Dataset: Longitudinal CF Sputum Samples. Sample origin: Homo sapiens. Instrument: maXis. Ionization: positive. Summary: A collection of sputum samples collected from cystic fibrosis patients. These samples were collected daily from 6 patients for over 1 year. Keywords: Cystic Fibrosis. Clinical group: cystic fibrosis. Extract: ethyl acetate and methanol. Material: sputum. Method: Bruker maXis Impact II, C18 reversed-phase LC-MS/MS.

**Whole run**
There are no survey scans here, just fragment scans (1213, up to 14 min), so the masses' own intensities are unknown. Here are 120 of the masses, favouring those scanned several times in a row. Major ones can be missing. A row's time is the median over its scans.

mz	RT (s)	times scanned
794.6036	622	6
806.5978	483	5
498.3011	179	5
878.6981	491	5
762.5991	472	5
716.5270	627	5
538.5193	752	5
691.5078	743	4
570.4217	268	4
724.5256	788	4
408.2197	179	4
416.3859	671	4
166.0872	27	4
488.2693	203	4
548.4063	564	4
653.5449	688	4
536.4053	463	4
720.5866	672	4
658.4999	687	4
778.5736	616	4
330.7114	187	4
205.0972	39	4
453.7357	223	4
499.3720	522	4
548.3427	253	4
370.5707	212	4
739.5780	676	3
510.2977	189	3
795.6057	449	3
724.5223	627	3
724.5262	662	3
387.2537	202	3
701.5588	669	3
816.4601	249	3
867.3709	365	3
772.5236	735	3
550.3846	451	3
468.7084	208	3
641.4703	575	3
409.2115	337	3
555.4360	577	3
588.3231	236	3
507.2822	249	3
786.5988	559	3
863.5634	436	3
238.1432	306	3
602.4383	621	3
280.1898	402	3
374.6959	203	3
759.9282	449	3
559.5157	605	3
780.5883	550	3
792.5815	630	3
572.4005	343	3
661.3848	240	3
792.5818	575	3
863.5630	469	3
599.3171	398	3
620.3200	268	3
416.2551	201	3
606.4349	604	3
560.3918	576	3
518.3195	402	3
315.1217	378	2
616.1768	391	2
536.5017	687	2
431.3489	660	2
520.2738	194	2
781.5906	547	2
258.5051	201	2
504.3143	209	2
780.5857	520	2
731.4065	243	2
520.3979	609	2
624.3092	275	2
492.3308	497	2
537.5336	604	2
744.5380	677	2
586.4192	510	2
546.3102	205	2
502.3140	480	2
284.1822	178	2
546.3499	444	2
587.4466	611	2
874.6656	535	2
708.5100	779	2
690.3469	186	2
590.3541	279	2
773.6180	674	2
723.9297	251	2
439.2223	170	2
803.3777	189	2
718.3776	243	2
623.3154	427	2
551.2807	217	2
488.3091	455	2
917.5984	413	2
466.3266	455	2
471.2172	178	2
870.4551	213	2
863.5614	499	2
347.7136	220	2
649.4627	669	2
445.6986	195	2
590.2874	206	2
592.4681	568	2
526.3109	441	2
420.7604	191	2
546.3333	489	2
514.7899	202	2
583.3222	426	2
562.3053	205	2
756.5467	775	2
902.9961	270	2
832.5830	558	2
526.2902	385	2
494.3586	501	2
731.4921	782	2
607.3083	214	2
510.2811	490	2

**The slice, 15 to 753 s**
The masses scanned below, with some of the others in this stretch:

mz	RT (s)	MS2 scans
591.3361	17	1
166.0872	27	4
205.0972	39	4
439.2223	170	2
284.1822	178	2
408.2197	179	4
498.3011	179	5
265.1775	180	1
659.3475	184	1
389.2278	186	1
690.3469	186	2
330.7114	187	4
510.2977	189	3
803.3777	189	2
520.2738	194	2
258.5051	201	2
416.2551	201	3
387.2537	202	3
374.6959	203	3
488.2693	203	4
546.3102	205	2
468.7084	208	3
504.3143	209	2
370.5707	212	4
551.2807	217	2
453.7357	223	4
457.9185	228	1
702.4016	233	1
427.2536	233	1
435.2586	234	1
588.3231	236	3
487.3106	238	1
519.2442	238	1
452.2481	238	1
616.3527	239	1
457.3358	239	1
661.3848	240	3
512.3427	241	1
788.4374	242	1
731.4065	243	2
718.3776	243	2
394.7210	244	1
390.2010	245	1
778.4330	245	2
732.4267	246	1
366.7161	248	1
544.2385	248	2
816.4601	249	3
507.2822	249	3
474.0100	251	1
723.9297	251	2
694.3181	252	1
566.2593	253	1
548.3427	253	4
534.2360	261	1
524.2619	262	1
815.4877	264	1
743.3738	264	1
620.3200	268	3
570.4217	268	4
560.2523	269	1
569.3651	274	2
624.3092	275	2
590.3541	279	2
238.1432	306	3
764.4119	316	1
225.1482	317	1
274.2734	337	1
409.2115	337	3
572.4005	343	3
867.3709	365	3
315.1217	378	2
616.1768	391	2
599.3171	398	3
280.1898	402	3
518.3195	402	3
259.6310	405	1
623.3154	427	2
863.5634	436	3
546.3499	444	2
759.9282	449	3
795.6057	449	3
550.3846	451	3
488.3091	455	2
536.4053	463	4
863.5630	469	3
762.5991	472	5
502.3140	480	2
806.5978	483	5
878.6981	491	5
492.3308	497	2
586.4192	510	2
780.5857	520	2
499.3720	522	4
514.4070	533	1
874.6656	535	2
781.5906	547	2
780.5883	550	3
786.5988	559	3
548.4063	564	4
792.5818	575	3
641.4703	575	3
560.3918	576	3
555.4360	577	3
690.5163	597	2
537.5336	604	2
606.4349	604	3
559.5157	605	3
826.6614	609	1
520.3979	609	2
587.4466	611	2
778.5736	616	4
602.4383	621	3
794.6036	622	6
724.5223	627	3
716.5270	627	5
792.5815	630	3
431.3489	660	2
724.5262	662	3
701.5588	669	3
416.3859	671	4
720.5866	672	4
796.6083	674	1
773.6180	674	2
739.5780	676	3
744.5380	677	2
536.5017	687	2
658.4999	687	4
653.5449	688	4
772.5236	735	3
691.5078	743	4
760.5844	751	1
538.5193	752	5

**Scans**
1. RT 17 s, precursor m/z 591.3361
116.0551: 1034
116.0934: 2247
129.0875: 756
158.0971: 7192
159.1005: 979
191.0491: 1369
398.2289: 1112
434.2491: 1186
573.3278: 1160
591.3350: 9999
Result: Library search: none. No formula scored well. Precursor loses H2O to 573.3278. Fragments with one fitting formula: 158.0971 C11H12N+.

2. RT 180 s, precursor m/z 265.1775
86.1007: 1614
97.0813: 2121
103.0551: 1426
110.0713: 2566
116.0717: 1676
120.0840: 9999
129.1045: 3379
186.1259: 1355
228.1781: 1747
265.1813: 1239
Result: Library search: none. No formula scored well. Fragments with one fitting formula: 116.0717 C5H10NO2+.

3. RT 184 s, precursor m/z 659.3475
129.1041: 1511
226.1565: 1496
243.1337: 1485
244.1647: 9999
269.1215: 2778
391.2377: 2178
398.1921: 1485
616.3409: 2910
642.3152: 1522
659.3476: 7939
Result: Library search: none. No formula scored well. Precursor loses HNCO to 616.3409.

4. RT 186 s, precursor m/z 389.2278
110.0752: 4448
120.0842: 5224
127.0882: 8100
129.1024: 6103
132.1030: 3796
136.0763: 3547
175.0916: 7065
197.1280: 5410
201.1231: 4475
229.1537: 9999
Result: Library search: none. No formula scored well. Fragments with one fitting formula: 136.0763 C8H10NO+, 132.1030 C6H14NO2+.

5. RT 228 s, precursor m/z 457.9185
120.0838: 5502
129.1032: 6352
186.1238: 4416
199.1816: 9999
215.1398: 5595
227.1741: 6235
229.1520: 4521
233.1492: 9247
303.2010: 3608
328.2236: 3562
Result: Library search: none. No formula scored well. Fragments with one fitting formula: 129.1032 C6H13N2O+.

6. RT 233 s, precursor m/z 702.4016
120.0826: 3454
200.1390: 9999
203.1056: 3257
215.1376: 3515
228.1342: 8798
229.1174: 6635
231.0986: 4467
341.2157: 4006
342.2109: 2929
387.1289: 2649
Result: Ion C31H56N7O11+, likely [M+H]+ of C31H55N7O11; structure open. This scan alone may not settle the call.
Peaks: 387.1289 C17H23O10+; 228.1342 C10H18N3O3+; 215.1376 C10H19N2O3+; 203.1056 C13H15O2+; 200.1390 C9H18N3O2+

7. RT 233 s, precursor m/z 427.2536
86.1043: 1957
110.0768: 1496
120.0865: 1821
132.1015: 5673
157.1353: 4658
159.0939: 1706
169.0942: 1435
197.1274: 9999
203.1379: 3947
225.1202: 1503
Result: Ion formula probably C20H35N4O6+.
Peaks: 203.1379 C9H19N2O3+; 197.1274 C10H17N2O2+; 132.1015 C6H14NO2+

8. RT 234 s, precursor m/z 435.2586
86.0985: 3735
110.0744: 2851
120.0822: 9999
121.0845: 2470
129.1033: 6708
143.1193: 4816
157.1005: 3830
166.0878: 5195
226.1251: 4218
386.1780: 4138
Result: Ion formula probably C22H35N4O5+.

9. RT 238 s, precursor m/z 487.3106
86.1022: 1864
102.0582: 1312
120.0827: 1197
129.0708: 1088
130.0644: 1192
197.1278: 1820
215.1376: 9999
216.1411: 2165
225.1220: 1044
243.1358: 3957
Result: Ion C23H43N4O7+, likely [M+H]+ of C23H42N4O7; structure open. This scan alone may not settle the call.
Peaks: 225.1220 C11H17N2O3+; 215.1376 C10H19N2O3+; 197.1278 C10H17N2O2+; 130.0644 C9H8N+; 129.0708 C10H9+

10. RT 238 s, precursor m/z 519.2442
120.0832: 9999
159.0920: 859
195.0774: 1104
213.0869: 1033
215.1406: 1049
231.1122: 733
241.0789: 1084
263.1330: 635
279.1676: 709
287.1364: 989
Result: Ion formula probably C25H35N4O8+. This scan alone may not settle the call. Some main peaks are unassigned, so the spectrum may be mixed.

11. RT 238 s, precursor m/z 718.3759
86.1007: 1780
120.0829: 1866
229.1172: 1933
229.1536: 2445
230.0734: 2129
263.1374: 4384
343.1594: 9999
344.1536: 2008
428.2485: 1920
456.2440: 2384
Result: Ion C34H52N7O10+, likely [M+H]+ of C34H51N7O10; structure open. This scan alone may not settle the call.
Peaks: 263.1374 C14H19N2O3+; 229.1536 C11H21N2O3+

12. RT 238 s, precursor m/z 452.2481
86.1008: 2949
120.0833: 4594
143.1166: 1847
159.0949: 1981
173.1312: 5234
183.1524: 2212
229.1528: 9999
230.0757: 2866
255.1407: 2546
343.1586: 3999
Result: Ion formula probably C20H38NO10+. This spectrum alone may not be enough to confirm it. Some main peaks are unassigned, so the spectrum may be mixed.

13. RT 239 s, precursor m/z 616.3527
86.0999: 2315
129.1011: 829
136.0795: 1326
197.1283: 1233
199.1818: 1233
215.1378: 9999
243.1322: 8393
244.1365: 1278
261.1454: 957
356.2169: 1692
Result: Ion C28H50N5O10+, likely [M+H]+ of C28H49N5O10; structure open.
Peaks: 356.2169 C17H30N3O5+; 243.1322 C11H19N2O4+; 215.1378 C10H19N2O3+; 199.1818 C11H23N2O+; 197.1283 C10H17N2O2+; 129.1011 C6H13N2O+

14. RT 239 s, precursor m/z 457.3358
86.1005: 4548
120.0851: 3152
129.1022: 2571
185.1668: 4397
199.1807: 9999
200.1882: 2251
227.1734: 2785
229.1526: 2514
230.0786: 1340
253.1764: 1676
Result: Ion formula probably C23H45N4O5+. This scan alone may not settle the call.
Peaks: 253.1764 C10H25N2O5+; 229.1526 C11H21N2O3+; 227.1734 C12H23N2O2+; 199.1807 C11H23N2O+; 129.1022 C6H13N2O+

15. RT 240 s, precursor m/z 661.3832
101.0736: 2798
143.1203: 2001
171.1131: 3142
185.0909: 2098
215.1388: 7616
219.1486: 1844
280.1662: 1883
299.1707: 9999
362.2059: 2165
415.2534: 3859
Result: Ion formula probably C33H53N6O8+. This scan alone may not settle the call.
Peaks: 362.2059 C19H28N3O4+; 219.1486 C13H19N2O+; 215.1388 C10H19N2O3+; 185.0909 C8H13N2O3+; 171.1131 C8H15N2O2+

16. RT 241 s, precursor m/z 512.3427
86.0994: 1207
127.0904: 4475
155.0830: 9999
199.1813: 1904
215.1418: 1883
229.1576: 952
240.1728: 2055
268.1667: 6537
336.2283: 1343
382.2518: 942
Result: Ion formula probably C25H46N5O6+. This scan alone may not settle the call.

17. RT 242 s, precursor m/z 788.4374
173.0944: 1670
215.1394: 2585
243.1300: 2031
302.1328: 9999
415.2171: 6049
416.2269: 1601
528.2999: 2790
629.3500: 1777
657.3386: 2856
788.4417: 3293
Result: Ion C35H62N7O13+, likely [M+H]+ of C35H61N7O13; structure open. Likely class: Carboxylic acids and derivatives.
Peaks: 788.4417 C35H62N7O13+ precursor; 657.3386 C29H49N6O11+; 243.1300 C6H19N4O6+; 215.1394 C10H19N2O3+

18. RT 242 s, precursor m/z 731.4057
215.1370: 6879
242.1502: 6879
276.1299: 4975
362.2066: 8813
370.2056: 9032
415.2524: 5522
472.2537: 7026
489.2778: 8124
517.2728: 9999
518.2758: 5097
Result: Ion C35H55N8O9+, likely [M+H]+ of C35H54N8O9; structure open.
Peaks: 518.2758 C28H40NO8+; 276.1299 C9H18N5O5+; 242.1502 C11H20N3O3+

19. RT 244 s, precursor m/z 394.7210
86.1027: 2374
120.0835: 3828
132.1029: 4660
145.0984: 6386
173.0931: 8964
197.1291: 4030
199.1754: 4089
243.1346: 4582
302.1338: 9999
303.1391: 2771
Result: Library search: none. No formula scored well. Fragments with one fitting formula: 132.1029 C6H14NO2+.

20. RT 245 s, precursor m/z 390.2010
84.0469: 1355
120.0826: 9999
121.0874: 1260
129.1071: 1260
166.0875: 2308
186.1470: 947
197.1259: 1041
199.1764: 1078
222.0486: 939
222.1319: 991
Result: Ion formula probably C20H28N3O5+. This scan alone may not settle the call. Some main peaks are unassigned, so the spectrum may be mixed.

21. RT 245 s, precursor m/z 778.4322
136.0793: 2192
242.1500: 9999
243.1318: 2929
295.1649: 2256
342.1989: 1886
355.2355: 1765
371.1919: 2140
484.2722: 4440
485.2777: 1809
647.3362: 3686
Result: Ion C37H60N7O11+, likely [M+H]+ of C37H59N7O11; structure open.
Peaks: 242.1500 C11H20N3O3+

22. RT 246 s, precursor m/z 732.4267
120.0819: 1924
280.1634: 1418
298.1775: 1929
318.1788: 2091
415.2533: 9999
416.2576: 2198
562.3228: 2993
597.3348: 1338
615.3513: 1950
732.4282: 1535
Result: Ion C36H58N7O9+, likely [M+H]+ of C36H57N7O9; structure open.
Peaks: 732.4282 C36H58N7O9+ precursor; 597.3348 C31H45N6O6+

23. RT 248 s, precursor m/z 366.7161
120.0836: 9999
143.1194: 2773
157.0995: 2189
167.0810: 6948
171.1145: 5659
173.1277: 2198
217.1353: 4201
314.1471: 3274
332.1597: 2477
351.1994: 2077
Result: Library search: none. No formula scored well.

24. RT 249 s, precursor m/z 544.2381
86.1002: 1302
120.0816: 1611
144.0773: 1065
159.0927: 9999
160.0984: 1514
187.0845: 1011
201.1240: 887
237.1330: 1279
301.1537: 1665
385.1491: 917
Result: Ion C26H34N5O8+, likely [M+H]+ of C26H33N5O8; structure open. This scan alone may not settle the call.
Peaks: 385.1491 C19H21N4O5+; 301.1537 C17H21N2O3+; 201.1240 C9H17N2O3+; 159.0927 C10H11N2+; 144.0773 C5H10N3O2+; 120.0816 C8H10N+

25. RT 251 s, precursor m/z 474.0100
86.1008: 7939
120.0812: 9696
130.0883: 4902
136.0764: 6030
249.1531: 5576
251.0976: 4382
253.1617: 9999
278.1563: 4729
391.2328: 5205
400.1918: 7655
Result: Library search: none. No formula scored well. Fragments with one fitting formula: 136.0764 C8H10NO+, 120.0812 C8H10N+.

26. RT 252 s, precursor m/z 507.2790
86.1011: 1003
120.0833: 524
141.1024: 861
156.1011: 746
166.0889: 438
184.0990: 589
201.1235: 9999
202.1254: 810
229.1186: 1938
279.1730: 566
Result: [M+H]+ of C25H38N4O7; a weak lead is CC(C)CC(NC(=O)C(NC(=O)C(N)CCC(=O)O)C(C)C)C(=O)NC(Cc1ccccc1)C(=O)O or something close to it.
Peaks: 279.1730 C20H23O+; 229.1186 C10H17N2O4+; 201.1235 C9H17N2O3+; 156.1011 C8H14NO2+; 141.1024 C7H13N2O+

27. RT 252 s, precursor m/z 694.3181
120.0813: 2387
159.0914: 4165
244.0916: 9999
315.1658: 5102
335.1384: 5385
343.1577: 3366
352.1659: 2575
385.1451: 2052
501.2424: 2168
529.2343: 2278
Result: Ion C34H44N7O9+, likely [M+H]+ of C34H43N7O9; structure open. This scan alone may not settle the call.
Peaks: 335.1384 C20H19N2O3+; 159.0914 C10H11N2+; 120.0813 C8H10N+

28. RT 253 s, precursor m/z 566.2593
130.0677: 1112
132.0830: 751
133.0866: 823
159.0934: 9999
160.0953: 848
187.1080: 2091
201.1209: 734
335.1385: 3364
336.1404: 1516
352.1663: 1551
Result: Ion C29H36N5O7+, likely [M+H]+ of C29H35N5O7; structure open. Some main peaks are unassigned, so the spectrum may be mixed.

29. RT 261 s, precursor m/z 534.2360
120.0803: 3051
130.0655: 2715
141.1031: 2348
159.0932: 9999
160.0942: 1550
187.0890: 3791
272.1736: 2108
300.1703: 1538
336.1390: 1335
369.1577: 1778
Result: Ion C28H32N5O6+, likely [M+H]+ of C28H31N5O6; structure open. This scan alone may not settle the call.
Peaks: 336.1390 C24H18NO+; 300.1703 C17H22N3O2+; 272.1736 C16H22N3O+; 141.1031 C7H13N2O+; 130.0655 C9H8N+; 120.0803 C8H10N+
Structure candidates for C28H31N5O6 [M+H]+, most likely first: CC(NC(=O)C1CCC(=O)N1)C(=O)NC(Cc1c[nH]c2ccccc12)C(=O)NC(Cc1ccccc1)C(=O)O (in silico), p=0.13; not listed, p=0.87

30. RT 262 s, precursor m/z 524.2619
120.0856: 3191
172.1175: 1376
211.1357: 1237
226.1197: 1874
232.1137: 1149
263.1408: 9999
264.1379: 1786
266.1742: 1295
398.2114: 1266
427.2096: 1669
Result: Ion formula probably C30H38NO7+.
Peaks: 427.2096 C25H31O6+ (C5H7NO lost); 398.2114 C27H28NO2+; 266.1742 C15H24NO3+; 264.1379 C18H18NO+; 263.1408 C19H19O+
Structure candidates for C30H37NO7 [M+H]+, most likely first: 19,20-Epoxycytochalasin Q, CC(=O)OC1C2OC2C(C)(O)C(=O)C(C)CC=CC2C3OC3(C)C(C)C3C(Cc4ccccc4)NC(=O)C213, p=0.38; Cytochalasin R, CC(=O)OC1C=CC(C)(O)C(=O)C(C)CC2OC2C2C3OC3(C)C(C)C3C(Cc4ccccc4)NC(=O)C132, p=0.06; Curtachalasin G, C=C1C(O)C2=CC3CC(C)C(O)(C(C)=O)C(O)C3C(OC(C)=O)C23C(=O)NC(Cc2ccccc2)C3C1C, p=0.04; not listed, p=0.52

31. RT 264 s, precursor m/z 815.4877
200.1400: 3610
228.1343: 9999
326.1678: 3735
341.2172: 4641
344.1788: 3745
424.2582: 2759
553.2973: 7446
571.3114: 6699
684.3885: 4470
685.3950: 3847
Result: Ion formula probably C37H67N8O12+.
Peaks: 228.1343 C10H18N3O3+

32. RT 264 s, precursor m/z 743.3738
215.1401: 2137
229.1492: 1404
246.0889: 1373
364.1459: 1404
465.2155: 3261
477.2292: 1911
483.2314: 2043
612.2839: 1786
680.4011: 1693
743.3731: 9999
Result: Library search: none. No formula scored well.

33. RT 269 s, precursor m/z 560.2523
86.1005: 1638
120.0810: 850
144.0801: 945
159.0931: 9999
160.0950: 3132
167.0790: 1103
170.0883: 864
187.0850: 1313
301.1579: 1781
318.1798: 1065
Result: Ion formula probably C27H38N5O6S+. This scan alone may not settle the call.

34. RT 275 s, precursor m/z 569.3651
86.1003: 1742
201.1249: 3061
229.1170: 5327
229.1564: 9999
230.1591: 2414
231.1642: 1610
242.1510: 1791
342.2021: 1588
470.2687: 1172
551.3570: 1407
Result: Ion formula probably C27H49N6O7+. This scan alone may not settle the call.
Peaks: 551.3570 C27H47N6O6+ (H2O lost); 342.2021 C16H28N3O5+

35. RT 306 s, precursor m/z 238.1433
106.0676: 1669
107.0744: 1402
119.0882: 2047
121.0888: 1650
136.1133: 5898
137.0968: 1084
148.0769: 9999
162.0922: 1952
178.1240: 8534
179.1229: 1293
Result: Ion formula probably C13H20NO3+. This scan alone may not settle the call.

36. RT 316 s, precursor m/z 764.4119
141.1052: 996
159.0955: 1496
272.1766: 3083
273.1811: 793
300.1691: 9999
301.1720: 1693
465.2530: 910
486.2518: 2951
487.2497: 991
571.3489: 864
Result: Ion formula probably C43H54N7O6+. This scan alone may not settle the call.
Peaks: 300.1691 C17H22N3O2+
Structure candidates for C43H53N7O6 [M+H]+, most likely first: CC(C)CC(NC(=O)C(CC(C)C)NC(=O)C(Cc1c[nH]c2ccccc12)NC(=O)C(Cc1ccccc1)NC(=O)C(N)Cc1c[nH]c2ccccc12)C(=O)O, p=0.07; CCC(C)C(NC(=O)C(N)Cc1c[nH]c2ccccc12)C(=O)NC(Cc1c[nH]c2ccccc12)C(=O)NC(CC(C)C)C(=O)NC(Cc1ccccc1)C(=O)O (in silico), p=0.06; CCC(C)C(NC(=O)C(N)Cc1c[nH]c2ccccc12)C(=O)NC(Cc1ccccc1)C(=O)NC(CC(C)C)C(=O)NC(Cc1c[nH]c2ccccc12)C(=O)O (in silico), p=0.04; not listed, p=0.83

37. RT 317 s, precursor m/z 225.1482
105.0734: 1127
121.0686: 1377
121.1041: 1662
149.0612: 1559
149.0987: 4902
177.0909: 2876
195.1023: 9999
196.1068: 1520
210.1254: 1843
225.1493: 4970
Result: Ion formula probably C13H21O3+.

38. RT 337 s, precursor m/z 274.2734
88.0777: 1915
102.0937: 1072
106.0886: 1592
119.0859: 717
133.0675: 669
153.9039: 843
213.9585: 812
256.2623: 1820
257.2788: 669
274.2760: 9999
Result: Ion formula C16H36NO2+; adduct and structure open.

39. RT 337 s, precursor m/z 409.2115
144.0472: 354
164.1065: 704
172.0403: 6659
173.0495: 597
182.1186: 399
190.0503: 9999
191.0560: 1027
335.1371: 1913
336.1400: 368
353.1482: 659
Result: Ion formula probably C24H29N2O4+. This scan alone may not settle the call.
Peaks: 353.1482 C20H21N2O4+ (C4H8 lost); 335.1371 C20H19N2O3+ (C4H10O lost); 190.0503 C10H8NO3+; 172.0403 C10H6NO2+; 164.1065 C10H14NO+

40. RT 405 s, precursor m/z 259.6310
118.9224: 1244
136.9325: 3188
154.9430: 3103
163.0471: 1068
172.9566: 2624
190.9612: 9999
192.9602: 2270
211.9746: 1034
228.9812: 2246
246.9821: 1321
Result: Likely inorganic or metal-containing ion. This scan alone may not settle the call.

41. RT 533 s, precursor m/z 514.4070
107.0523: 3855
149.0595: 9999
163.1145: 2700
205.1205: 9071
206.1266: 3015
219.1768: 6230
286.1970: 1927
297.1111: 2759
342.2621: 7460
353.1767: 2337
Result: Ion formula probably C29H56NO6+.
Peaks: 342.2621 C19H36NO4+; 205.1205 C13H17O2+; 149.0595 C9H9O2+

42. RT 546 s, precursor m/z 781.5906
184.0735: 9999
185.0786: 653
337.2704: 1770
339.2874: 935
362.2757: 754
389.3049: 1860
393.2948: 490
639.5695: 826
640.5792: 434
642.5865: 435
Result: Ion formula probably C45H83NO7P+. What was isolated is the M+1 isotope of that ion.

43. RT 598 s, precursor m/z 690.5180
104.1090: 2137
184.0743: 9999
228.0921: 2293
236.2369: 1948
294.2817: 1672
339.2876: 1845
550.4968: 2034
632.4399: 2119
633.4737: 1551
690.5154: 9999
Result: Tentatively the lipid SM 32:2;O3 (C37H73N2O7P, [M+H]+). What was isolated is the M+1 isotope of that ion.

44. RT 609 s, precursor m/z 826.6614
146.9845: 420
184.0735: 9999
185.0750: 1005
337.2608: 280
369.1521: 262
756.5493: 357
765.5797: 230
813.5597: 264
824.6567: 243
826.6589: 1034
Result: Ion C48H93NO7P+, likely [M+H]+ of C48H92NO7P; structure open.
Peaks: 146.9845 C4H4O4P+

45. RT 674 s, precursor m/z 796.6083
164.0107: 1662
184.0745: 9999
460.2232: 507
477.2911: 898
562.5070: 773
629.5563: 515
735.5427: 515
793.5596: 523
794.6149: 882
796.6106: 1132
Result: Ion formula probably C46H85NO7P+. What was isolated is the M+2 isotope of that ion.

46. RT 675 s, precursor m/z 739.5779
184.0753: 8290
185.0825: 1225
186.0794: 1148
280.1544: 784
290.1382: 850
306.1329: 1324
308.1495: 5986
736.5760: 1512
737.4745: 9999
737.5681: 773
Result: Ion formula probably C42H80N2O6P+. This scan alone may not settle the call.

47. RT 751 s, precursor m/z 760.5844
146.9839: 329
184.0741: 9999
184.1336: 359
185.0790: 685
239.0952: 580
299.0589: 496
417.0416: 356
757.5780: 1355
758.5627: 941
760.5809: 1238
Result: Ion C42H83NO8P+, likely [M+H]+ of C42H82NO8P; structure open.

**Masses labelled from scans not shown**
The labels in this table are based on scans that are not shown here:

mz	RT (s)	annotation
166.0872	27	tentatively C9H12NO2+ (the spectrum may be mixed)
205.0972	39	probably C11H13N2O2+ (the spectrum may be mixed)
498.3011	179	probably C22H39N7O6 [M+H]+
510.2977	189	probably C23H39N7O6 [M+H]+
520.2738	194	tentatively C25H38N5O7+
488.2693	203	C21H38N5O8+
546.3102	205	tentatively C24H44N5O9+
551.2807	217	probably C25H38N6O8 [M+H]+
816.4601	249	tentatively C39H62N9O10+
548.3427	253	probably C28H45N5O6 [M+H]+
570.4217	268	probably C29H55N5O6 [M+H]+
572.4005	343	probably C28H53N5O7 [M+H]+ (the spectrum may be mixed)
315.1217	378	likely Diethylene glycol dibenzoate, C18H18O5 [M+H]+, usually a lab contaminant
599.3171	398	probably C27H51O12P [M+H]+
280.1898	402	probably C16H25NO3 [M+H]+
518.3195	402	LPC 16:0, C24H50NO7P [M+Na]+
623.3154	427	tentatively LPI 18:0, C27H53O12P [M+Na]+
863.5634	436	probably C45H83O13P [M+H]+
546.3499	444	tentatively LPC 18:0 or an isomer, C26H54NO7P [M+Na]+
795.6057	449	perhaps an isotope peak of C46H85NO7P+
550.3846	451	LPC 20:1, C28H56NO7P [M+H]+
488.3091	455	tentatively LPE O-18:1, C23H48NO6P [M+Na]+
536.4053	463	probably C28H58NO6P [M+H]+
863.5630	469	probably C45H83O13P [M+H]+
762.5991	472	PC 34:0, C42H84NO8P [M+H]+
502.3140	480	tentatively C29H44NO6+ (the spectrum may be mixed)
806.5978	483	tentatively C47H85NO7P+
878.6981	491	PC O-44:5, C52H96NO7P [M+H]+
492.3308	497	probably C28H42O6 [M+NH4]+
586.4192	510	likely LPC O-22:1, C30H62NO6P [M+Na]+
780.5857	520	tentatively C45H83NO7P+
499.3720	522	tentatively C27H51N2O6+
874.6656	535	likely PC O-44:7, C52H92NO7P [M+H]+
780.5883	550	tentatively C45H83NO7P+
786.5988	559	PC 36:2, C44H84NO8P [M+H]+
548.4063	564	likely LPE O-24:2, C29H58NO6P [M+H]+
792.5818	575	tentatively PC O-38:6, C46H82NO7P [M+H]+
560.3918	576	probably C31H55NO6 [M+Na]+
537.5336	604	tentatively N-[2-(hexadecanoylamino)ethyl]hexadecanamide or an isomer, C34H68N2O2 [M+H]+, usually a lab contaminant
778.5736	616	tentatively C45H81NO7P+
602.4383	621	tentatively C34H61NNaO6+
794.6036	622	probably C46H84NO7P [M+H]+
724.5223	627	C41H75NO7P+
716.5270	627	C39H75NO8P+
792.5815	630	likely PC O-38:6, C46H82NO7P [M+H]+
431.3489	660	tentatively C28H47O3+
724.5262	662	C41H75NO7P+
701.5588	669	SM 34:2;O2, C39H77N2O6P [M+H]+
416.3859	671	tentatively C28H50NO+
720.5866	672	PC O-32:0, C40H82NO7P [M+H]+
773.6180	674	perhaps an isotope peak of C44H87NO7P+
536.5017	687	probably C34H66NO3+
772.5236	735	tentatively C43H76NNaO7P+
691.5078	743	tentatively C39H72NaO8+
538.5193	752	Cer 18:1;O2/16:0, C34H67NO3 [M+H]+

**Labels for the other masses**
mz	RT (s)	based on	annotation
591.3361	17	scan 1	unlabelled
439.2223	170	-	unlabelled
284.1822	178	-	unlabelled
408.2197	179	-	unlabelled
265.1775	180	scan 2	unlabelled
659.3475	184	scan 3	unlabelled
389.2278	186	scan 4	unlabelled
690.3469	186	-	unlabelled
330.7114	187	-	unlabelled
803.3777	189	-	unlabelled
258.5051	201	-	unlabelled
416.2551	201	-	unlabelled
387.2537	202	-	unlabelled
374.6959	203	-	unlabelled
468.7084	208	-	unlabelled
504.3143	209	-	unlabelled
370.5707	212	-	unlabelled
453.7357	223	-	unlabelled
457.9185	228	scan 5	unlabelled
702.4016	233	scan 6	probably C31H55N7O11 [M+H]+
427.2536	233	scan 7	tentatively C20H35N4O6+
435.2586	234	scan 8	tentatively C22H35N4O5+
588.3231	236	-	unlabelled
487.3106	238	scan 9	probably C23H42N4O7 [M+H]+
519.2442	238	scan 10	tentatively C25H35N4O8+ (the spectrum may be mixed)
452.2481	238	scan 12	tentatively C20H38NO10+ (the spectrum may be mixed)
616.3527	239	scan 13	probably C28H49N5O10 [M+H]+
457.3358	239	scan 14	tentatively C23H45N4O5+
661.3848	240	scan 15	tentatively C33H53N6O8+
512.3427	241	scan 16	tentatively C25H46N5O6+
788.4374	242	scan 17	probably C35H61N7O13 [M+H]+
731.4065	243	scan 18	probably C35H54N8O9 [M+H]+
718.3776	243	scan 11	probably C34H51N7O10 [M+H]+
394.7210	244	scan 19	unlabelled
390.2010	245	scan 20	tentatively C20H28N3O5+ (the spectrum may be mixed)
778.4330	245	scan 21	probably C37H59N7O11 [M+H]+
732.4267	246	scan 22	probably C36H57N7O9 [M+H]+
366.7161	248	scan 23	unlabelled
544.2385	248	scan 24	probably C26H33N5O8 [M+H]+
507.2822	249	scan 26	tentatively CC(C)CC(NC(=O)C(NC(=O)C(N)CCC(=O)O)C(C)C)C(=O)NC(Cc1ccccc1)C(=O)O or an isomer, C25H38N4O7 [M+H]+
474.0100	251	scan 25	unlabelled
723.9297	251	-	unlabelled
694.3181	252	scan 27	probably C34H43N7O9 [M+H]+
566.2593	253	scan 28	probably C29H35N5O7 [M+H]+ (the spectrum may be mixed)
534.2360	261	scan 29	probably C28H31N5O6 [M+H]+
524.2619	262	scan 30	tentatively C30H38NO7+
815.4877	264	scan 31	tentatively C37H67N8O12+
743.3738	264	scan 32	unlabelled
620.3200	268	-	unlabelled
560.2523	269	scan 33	tentatively C27H38N5O6S+
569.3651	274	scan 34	tentatively C27H49N6O7+
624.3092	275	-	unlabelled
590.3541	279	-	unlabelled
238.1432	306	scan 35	tentatively C13H20NO3+
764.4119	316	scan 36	tentatively C43H54N7O6+
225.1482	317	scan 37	tentatively C13H21O3+
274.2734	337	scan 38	probably C16H36NO2+
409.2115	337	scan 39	tentatively C24H29N2O4+
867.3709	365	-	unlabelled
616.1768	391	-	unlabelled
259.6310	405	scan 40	probably an inorganic or metal-containing ion
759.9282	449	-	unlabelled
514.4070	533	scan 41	tentatively C29H56NO6+
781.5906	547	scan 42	perhaps an isotope peak of C45H83NO7P+
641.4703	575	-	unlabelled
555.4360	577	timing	probably [M+NH4]+ of the molecule that gives 560.3918 (C31H55NO6)
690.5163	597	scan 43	perhaps an isotope peak of C37H74N2O7P+
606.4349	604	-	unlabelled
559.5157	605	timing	probably [M+Na]+ of the molecule that gives 537.5336 (tentatively N-[2-(hexadecanoylamino)ethyl]hexadecanamide or an isomer), usually a lab contaminant
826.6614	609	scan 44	probably C48H92NO7P [M+H]+
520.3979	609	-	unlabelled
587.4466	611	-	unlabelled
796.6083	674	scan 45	perhaps an isotope peak of C46H85NO7P+
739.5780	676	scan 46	tentatively C42H80N2O6P+
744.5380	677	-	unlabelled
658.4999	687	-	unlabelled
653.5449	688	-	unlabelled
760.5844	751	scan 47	probably C42H82NO8P [M+H]+

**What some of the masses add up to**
- At 576 s, 2 masses probably come from one molecule, C31H55NO6: 560.3918 [M+Na]+ and 555.4360 [M+NH4]+.
- At 604 s, 2 masses probably come from one molecule, tentatively N-[2-(hexadecanoylamino)ethyl]hexadecanamide or an isomer (C34H68N2O2), usually a lab contaminant: 537.5336 [M+H]+ and 559.5157 [M+Na]+.